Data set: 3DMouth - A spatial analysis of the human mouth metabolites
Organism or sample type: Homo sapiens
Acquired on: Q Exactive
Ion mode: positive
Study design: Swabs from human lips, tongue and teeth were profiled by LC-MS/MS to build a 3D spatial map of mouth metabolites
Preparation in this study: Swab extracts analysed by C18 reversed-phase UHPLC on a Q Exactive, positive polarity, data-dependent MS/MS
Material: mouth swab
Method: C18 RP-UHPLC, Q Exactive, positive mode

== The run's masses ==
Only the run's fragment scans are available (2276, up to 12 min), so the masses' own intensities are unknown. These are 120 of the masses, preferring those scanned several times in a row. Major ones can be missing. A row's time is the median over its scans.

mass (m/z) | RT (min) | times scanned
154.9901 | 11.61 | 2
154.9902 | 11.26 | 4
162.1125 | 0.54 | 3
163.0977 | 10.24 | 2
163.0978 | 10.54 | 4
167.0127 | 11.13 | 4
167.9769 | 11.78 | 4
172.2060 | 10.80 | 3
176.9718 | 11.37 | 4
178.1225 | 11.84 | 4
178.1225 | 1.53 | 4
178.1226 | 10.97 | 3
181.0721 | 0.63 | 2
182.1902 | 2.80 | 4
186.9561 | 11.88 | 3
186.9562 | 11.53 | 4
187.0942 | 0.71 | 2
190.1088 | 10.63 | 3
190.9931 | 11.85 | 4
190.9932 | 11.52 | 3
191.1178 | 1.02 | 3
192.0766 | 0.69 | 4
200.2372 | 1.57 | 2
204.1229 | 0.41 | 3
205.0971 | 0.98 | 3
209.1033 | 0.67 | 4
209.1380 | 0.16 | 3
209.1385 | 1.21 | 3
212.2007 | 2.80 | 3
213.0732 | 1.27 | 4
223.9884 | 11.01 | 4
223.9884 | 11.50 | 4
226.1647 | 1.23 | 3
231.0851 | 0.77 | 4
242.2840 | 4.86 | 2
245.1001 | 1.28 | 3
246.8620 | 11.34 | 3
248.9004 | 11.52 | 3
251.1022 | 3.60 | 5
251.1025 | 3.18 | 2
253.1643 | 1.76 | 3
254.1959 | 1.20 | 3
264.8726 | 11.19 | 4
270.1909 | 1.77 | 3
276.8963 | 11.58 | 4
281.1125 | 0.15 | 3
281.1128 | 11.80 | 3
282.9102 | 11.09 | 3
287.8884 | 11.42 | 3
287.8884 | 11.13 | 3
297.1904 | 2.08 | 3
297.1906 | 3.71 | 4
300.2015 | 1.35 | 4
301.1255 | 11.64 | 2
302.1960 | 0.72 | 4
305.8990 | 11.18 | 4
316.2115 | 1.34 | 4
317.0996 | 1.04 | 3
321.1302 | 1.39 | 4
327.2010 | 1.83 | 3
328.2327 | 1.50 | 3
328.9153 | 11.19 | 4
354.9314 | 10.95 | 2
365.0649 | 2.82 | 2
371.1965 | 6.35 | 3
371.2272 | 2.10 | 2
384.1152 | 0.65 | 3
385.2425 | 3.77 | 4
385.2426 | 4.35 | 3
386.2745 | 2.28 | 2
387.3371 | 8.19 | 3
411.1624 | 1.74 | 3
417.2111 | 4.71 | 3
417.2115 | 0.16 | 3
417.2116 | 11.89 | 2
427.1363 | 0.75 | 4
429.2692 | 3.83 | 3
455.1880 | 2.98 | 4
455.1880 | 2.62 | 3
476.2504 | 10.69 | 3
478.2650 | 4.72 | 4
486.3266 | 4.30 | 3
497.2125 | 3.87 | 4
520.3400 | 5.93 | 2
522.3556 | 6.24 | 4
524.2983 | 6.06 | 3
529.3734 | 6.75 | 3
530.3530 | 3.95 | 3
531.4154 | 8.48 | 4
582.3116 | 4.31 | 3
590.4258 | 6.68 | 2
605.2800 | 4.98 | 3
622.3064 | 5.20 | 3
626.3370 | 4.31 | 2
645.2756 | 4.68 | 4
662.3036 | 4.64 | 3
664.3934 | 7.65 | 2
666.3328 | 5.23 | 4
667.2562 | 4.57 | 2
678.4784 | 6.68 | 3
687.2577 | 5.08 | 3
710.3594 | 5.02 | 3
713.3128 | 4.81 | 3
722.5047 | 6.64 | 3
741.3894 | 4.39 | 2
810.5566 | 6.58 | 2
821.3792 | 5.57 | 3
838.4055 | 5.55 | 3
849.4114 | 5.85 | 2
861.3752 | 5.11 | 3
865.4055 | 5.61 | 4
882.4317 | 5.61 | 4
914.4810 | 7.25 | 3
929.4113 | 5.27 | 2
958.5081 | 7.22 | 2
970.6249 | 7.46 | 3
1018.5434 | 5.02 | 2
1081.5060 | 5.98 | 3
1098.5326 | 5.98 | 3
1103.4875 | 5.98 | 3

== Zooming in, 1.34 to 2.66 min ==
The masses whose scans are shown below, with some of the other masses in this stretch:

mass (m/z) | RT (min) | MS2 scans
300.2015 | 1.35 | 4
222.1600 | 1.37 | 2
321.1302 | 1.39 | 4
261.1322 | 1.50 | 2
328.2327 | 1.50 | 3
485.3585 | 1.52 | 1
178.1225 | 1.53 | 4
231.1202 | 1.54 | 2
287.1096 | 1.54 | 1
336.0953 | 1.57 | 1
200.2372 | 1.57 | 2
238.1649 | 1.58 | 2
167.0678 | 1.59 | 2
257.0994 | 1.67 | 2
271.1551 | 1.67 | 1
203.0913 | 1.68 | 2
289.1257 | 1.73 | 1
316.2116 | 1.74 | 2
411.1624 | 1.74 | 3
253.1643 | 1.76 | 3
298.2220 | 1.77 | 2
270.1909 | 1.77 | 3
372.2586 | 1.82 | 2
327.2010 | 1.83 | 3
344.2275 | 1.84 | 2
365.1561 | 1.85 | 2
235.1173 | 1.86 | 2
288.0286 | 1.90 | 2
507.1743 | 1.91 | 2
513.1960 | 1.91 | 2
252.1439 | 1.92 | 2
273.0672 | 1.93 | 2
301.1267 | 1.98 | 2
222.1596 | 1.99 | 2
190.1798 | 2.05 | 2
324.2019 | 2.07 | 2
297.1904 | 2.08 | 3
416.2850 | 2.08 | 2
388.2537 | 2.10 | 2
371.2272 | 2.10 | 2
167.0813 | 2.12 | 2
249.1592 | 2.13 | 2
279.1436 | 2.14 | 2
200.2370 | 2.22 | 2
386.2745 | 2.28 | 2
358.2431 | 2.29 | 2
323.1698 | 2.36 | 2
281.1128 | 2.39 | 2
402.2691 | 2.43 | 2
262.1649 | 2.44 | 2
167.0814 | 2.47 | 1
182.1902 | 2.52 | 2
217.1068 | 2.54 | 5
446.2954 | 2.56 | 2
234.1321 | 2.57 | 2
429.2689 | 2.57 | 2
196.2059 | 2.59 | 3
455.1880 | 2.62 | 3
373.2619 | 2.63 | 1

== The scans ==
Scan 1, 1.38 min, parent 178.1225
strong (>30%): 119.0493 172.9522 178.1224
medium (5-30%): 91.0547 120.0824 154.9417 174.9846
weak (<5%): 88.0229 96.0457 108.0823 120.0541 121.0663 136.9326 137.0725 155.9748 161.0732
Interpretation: The ion is C11H16NO+.

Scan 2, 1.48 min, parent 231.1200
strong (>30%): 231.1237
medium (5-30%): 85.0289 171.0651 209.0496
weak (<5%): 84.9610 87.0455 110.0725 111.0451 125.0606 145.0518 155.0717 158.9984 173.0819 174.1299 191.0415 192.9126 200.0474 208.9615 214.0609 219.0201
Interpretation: Not annotated.

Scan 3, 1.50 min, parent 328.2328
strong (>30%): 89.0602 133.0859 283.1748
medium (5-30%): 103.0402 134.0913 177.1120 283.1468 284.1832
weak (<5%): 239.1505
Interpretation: Tentatively CCOCCOCCOCCOCCOCCOCCO (C14H30O7, [M+NH4]+). Likely class: Organooxygen compounds.
Assigned peaks: m/z 89.0602 C4H9O2+; m/z 177.1120 C8H17O4+; m/z 239.1505 C10H23O6+ (C4H11NO lost); m/z 283.1748 C12H27O7+ (C2H7N lost)
Candidates for C14H30O7 [M+NH4]+, with the chance of each: CCOCCOCCOCCOCCOCCOCCO: 62%; not listed: 38%

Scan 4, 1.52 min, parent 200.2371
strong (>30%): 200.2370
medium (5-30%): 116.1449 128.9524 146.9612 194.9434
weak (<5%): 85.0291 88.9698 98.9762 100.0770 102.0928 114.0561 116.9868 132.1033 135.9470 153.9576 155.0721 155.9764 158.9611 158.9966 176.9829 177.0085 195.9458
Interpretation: Ion formula probably C13H30N+. This scan alone may not settle the call.

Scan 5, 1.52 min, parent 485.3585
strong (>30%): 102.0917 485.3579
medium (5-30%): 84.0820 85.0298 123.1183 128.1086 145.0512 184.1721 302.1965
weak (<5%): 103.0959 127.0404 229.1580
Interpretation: Ion C26H49N2O6+, likely [M+H]+ of C26H48N2O6; structure open. This scan alone may not settle the call.
Assigned peaks: m/z 102.0917 C5H12NO+; m/z 229.1580 C16H21O+; m/z 302.1965 C15H28NO5+; m/z 485.3579 precursor
Candidates for C26H48N2O6 [M+H]+, with the chance of each: CC1(C)CC(OC(=O)CCC(=O)OC2CC(C)(C)N(CCO)C(C)(C)C2)CC(C)(C)N1CCO: 40%; CC(O)N1C(C)(C)CC(OC(=O)CCC(=O)OC2CC(C)(C)N(C(C)O)C(C)(C)C2)CC1(C)C: 15%; CCON1C(C)(C)CC(OC(=O)CCC(=O)OC2CC(C)(C)N(OCC)C(C)(C)C2)CC1(C)C: 12%; CC1(C)CC(C(CC(=O)O)(C(=O)O)C2CC(C)(C)N(CCO)C(C)(C)C2)CC(C)(C)N1CCO: 4%; not listed: 29%

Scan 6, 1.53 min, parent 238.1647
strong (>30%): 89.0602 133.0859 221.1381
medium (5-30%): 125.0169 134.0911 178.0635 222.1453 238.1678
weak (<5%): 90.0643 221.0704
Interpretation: Tentatively 15-Crown-5, C1COCCOCCOCCOCCO1 (C10H20O5, [M+NH4]+).
Assigned peaks: m/z 89.0602 C4H9O2+; m/z 221.1381 C10H21O5+ (NH3 lost); m/z 238.1678 precursor
Candidates, with the chance of each: 15-Crown-5, C1COCCOCCOCCOCCO1 as [M+NH4]+: 59%; 2-[2-[2-[2-(2-aminoethoxy)ethoxy]ethoxy]ethoxy]ethanol, NCCOCCOCCOCCOCCO as [M+H]+: 5%; not listed: 36%

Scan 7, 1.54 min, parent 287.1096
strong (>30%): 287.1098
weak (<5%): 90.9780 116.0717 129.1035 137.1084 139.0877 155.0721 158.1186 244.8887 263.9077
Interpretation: Likely inorganic or metal-containing ion. This scan alone may not settle the call.

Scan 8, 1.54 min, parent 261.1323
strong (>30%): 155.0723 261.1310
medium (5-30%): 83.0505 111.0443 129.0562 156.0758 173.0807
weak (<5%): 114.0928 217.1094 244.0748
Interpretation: Reads as magnesium adduct ion (MgC12H19N3O2+).

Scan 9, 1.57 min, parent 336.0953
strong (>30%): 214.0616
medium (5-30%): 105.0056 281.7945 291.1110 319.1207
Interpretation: Ion formula probably C16H15N3NaO4+.
Assigned peaks: m/z 105.0056 C3H2N2NaO+; m/z 214.0616 C11H8N3O2+
Candidates for C16H15N3O4 [M+Na]+, with the chance of each: Mitonafide, CN(C)CCN1C(=O)c2cccc3cc([N+](=O)[O-])cc(c23)C1=O: 13%; not listed: 87%

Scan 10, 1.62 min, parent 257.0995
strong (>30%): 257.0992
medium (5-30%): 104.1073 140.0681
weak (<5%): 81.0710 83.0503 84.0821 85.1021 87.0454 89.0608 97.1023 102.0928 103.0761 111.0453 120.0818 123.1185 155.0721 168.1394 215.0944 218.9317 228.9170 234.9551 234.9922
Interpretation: The ion is C10H18NaO6+. This ion alone may not settle the call.

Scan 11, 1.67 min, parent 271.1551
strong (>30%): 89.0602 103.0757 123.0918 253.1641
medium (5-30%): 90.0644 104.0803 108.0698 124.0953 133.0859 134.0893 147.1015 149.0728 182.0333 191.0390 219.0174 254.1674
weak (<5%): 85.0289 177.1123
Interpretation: Ion formula probably C15H19N4O+. This scan alone may not settle the call. Some main peaks are unassigned, so the spectrum may be mixed.

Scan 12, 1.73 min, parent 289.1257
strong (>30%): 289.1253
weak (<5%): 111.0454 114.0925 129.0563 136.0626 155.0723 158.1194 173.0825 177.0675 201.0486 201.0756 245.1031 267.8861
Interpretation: Ion formula probably C11H22NaO7+. This ion alone may not settle the call.

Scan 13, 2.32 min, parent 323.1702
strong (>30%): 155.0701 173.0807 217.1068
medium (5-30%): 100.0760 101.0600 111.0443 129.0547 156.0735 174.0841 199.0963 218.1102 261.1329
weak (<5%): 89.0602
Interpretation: The ion is C14H27O8+. Likely class: Fatty Acyls.
Assigned peaks: m/z 89.0602 C4H9O2+; m/z 101.0600 C5H9O2+; m/z 111.0443 C6H7O2+; m/z 129.0547 C6H9O3+; m/z 217.1068 C10H17O5+; m/z 261.1329 C12H21O6+ (C2H6O2 lost)

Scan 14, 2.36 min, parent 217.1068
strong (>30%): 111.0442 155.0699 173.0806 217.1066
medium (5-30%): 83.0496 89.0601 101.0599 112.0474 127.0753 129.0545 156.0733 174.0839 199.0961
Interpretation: The ion is C10H17O5+.
Assigned peaks: m/z 83.0496 C5H7O+; m/z 89.0601 C4H9O2+; m/z 101.0599 C5H9O2+; m/z 111.0442 C6H7O2+; m/z 127.0753 C7H11O2+ (C3H6O3 lost); m/z 129.0545 C6H9O3+ (C4H8O2 lost); m/z 199.0961 C10H15O4+ (H2O lost); m/z 217.1066 precursor

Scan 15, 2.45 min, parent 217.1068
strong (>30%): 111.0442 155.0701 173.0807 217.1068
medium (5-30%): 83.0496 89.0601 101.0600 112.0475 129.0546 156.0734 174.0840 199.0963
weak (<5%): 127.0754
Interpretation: The ion is C10H17O5+.
Assigned peaks: m/z 83.0496 C5H7O+; m/z 89.0601 C4H9O2+; m/z 101.0600 C5H9O2+; m/z 111.0442 C6H7O2+; m/z 127.0754 C7H11O2+ (C3H6O3 lost); m/z 129.0546 C6H9O3+ (C4H8O2 lost); m/z 199.0963 C10H15O4+ (H2O lost); m/z 217.1068 precursor

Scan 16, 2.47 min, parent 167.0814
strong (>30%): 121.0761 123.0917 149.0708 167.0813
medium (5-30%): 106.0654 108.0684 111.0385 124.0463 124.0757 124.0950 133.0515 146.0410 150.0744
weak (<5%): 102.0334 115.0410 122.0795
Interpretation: The ion is C8H11N2O2+.
Assigned peaks: m/z 102.0334 C7H4N+; m/z 106.0654 C7H8N+ (CH3NO2 lost); m/z 108.0684 C6H8N2+•; m/z 121.0761 C7H9N2+ (CH2O2 lost); m/z 123.0917 C7H11N2+ (CO2 lost); m/z 124.0757 C7H10NO+ (HNCO lost); m/z 149.0708 C8H9N2O+ (H2O lost); m/z 167.0813 precursor

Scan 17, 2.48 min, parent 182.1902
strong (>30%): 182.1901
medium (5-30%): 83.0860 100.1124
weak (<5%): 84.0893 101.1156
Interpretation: The ion is C12H24N+.
Assigned peaks: m/z 83.0860 C6H11+ (C6H13N lost); m/z 100.1124 C6H14N+ (C6H10 lost); m/z 182.1901 precursor

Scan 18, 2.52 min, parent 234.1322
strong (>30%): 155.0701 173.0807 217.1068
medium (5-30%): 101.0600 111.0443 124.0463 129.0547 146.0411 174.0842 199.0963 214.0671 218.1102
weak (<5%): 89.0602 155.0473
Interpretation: The ion is C10H20NO5+.
Assigned peaks: m/z 89.0602 C4H9O2+; m/z 101.0600 C5H9O2+; m/z 111.0443 C6H7O2+; m/z 129.0547 C6H9O3+; m/z 199.0963 C10H15O4+ (H2O + NH3 lost); m/z 217.1068 C10H17O5+ (NH3 lost)

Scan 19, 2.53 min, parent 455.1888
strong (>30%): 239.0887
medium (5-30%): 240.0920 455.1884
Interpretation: The ion is C20H32NaO10+. This ion alone may not settle the call.
Assigned peaks: m/z 239.0887 C10H16NaO5+; m/z 455.1884 precursor

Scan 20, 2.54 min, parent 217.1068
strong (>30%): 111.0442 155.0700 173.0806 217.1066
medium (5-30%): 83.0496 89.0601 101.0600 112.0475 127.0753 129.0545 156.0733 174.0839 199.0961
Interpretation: The ion is C10H17O5+.
Assigned peaks: m/z 83.0496 C5H7O+; m/z 89.0601 C4H9O2+; m/z 101.0600 C5H9O2+; m/z 111.0442 C6H7O2+; m/z 127.0753 C7H11O2+ (C3H6O3 lost); m/z 129.0545 C6H9O3+ (C4H8O2 lost); m/z 199.0961 C10H15O4+ (H2O lost); m/z 217.1066 precursor

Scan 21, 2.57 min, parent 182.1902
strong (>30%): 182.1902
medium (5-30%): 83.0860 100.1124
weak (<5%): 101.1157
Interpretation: The ion is C12H24N+.
Assigned peaks: m/z 83.0860 C6H11+ (C6H13N lost); m/z 100.1124 C6H14N+ (C6H10 lost); m/z 182.1902 precursor

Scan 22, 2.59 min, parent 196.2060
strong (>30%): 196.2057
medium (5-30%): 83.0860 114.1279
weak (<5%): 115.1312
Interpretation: The ion is C13H26N+. Likely class: Organonitrogen compounds.
Assigned peaks: m/z 83.0860 C6H11+; m/z 114.1279 C7H16N+ (C6H10 lost); m/z 196.2057 precursor

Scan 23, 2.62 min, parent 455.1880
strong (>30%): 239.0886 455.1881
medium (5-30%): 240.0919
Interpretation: The ion is C20H32NaO10+. This ion alone may not settle the call.
Assigned peaks: m/z 239.0886 C10H16NaO5+; m/z 455.1881 precursor

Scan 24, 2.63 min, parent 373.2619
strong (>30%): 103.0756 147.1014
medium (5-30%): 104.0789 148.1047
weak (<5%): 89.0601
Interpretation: Likely COCCOCCOCCOCCOCCOCCOCCOC (C16H34O8, [M+NH4]+). The selected precursor is its M+1 isotope peak.

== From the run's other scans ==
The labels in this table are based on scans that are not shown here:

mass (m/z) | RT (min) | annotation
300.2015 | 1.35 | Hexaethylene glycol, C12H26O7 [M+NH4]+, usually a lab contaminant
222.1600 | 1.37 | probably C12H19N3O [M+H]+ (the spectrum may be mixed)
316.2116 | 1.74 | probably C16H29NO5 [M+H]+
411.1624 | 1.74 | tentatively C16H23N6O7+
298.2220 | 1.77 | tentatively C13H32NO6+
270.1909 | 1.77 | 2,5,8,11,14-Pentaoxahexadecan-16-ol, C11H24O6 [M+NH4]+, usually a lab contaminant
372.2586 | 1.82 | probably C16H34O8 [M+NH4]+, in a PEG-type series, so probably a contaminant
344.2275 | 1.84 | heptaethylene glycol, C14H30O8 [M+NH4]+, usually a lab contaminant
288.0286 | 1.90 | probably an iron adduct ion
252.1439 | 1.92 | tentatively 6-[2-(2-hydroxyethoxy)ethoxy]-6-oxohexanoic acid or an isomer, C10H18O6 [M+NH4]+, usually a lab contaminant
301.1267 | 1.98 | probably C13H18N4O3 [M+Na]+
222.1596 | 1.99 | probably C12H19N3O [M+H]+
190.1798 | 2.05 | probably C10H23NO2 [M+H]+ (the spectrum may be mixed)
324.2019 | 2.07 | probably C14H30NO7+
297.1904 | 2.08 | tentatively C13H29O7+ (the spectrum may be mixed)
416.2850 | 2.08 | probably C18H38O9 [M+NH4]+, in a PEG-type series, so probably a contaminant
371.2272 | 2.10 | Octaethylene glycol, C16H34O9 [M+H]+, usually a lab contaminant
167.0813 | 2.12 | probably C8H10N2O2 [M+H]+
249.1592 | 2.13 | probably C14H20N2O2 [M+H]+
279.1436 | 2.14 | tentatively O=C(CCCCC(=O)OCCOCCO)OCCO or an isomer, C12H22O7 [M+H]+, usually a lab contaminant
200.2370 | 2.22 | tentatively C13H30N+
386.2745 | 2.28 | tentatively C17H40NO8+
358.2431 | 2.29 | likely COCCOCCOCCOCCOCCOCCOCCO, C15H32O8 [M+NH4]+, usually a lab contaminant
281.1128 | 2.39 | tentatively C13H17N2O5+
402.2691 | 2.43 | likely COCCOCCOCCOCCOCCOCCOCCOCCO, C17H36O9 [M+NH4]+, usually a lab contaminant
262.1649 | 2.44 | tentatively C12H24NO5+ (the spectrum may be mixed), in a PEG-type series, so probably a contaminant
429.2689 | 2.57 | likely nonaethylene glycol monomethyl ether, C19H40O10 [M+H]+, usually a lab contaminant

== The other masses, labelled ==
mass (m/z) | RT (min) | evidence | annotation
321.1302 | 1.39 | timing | probably [M+K]+ of the molecule that gives 300.2015 (Hexaethylene glycol), usually a lab contaminant
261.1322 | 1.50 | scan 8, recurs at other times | probably a magnesium adduct ion (perhaps background, or a peak's tail)
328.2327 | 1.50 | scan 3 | tentatively CCOCCOCCOCCOCCOCCOCCO, C14H30O7 [M+NH4]+, usually a lab contaminant
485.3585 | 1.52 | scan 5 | probably C26H48N2O6 [M+H]+
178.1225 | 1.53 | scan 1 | probably C11H16NO+
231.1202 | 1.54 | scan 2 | no label
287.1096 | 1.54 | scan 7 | probably an inorganic or metal-containing ion
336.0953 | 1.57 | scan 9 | tentatively C16H15N3NaO4+
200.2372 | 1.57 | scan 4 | tentatively C13H30N+
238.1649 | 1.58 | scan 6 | tentatively 15-Crown-5, C10H20O5 [M+NH4]+, usually a lab contaminant
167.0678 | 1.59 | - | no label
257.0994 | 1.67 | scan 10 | probably C10H18NaO6+
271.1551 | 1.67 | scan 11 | tentatively C15H19N4O+ (the spectrum may be mixed)
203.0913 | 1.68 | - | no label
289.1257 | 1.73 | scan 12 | tentatively C11H22NaO7+
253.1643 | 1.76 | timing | probably [M+H]+ of the molecule that gives 270.1909 (2,5,8,11,14-Pentaoxahexadecan-16-ol), usually a lab contaminant
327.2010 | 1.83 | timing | probably [M+H]+ of the molecule that gives 344.2275 (heptaethylene glycol), usually a lab contaminant
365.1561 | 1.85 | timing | probably [M+K]+ of the molecule that gives 344.2275 (heptaethylene glycol), usually a lab contaminant
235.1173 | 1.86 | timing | probably [M+H]+ of the molecule that gives 252.1439 (C10H18O6), usually a lab contaminant
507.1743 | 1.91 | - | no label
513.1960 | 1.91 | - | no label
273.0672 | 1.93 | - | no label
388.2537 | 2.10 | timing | probably [M+NH4]+ of the molecule that gives 371.2272 (Octaethylene glycol), usually a lab contaminant
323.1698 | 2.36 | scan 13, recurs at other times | C14H27O8+ (perhaps background, or a peak's tail)
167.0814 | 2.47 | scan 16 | C8H11N2O2+
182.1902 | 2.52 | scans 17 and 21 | C12H24N+
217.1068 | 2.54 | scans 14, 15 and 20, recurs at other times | C10H17O5+ (perhaps background, or a peak's tail)
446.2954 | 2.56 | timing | probably [M+NH4]+ of the molecule that gives 429.2689 (likely nonaethylene glycol monomethyl ether), usually a lab contaminant
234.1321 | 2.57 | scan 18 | C10H20NO5+, in a PEG-type series, so probably a contaminant
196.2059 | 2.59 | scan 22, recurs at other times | C13H26N+ (perhaps background, or a peak's tail)
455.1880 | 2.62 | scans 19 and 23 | probably C20H32NaO10+
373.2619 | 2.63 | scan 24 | perhaps an isotope peak of C16H38NO8+

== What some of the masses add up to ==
- At 1.35 min, 2 masses probably come from one molecule, Hexaethylene glycol (C12H26O7), usually a lab contaminant: 300.2015 [M+NH4]+ and 321.1302 [M+K]+.
- At 1.77 min, 2 masses probably come from one molecule, 2,5,8,11,14-Pentaoxahexadecan-16-ol (C11H24O6), usually a lab contaminant: 270.1909 [M+NH4]+ and 253.1643 [M+H]+.
- At 1.84 min, 3 masses probably come from one molecule, heptaethylene glycol (C14H30O8), usually a lab contaminant: 344.2275 [M+NH4]+, 327.2010 [M+H]+ and 365.1561 [M+K]+.
- At 1.92 min, 2 masses probably come from one molecule, tentatively 6-[2-(2-hydroxyethoxy)ethoxy]-6-oxohexanoic acid or an isomer (C10H18O6), usually a lab contaminant: 252.1439 [M+NH4]+ and 235.1173 [M+H]+.
- At 2.10 min, 2 masses probably come from one molecule, Octaethylene glycol (C16H34O9), usually a lab contaminant: 371.2272 [M+H]+ and 388.2537 [M+NH4]+.
- At 2.57 min, 2 masses probably come from one molecule, likely nonaethylene glycol monomethyl ether (C19H40O10), usually a lab contaminant: 429.2689 [M+H]+ and 446.2954 [M+NH4]+.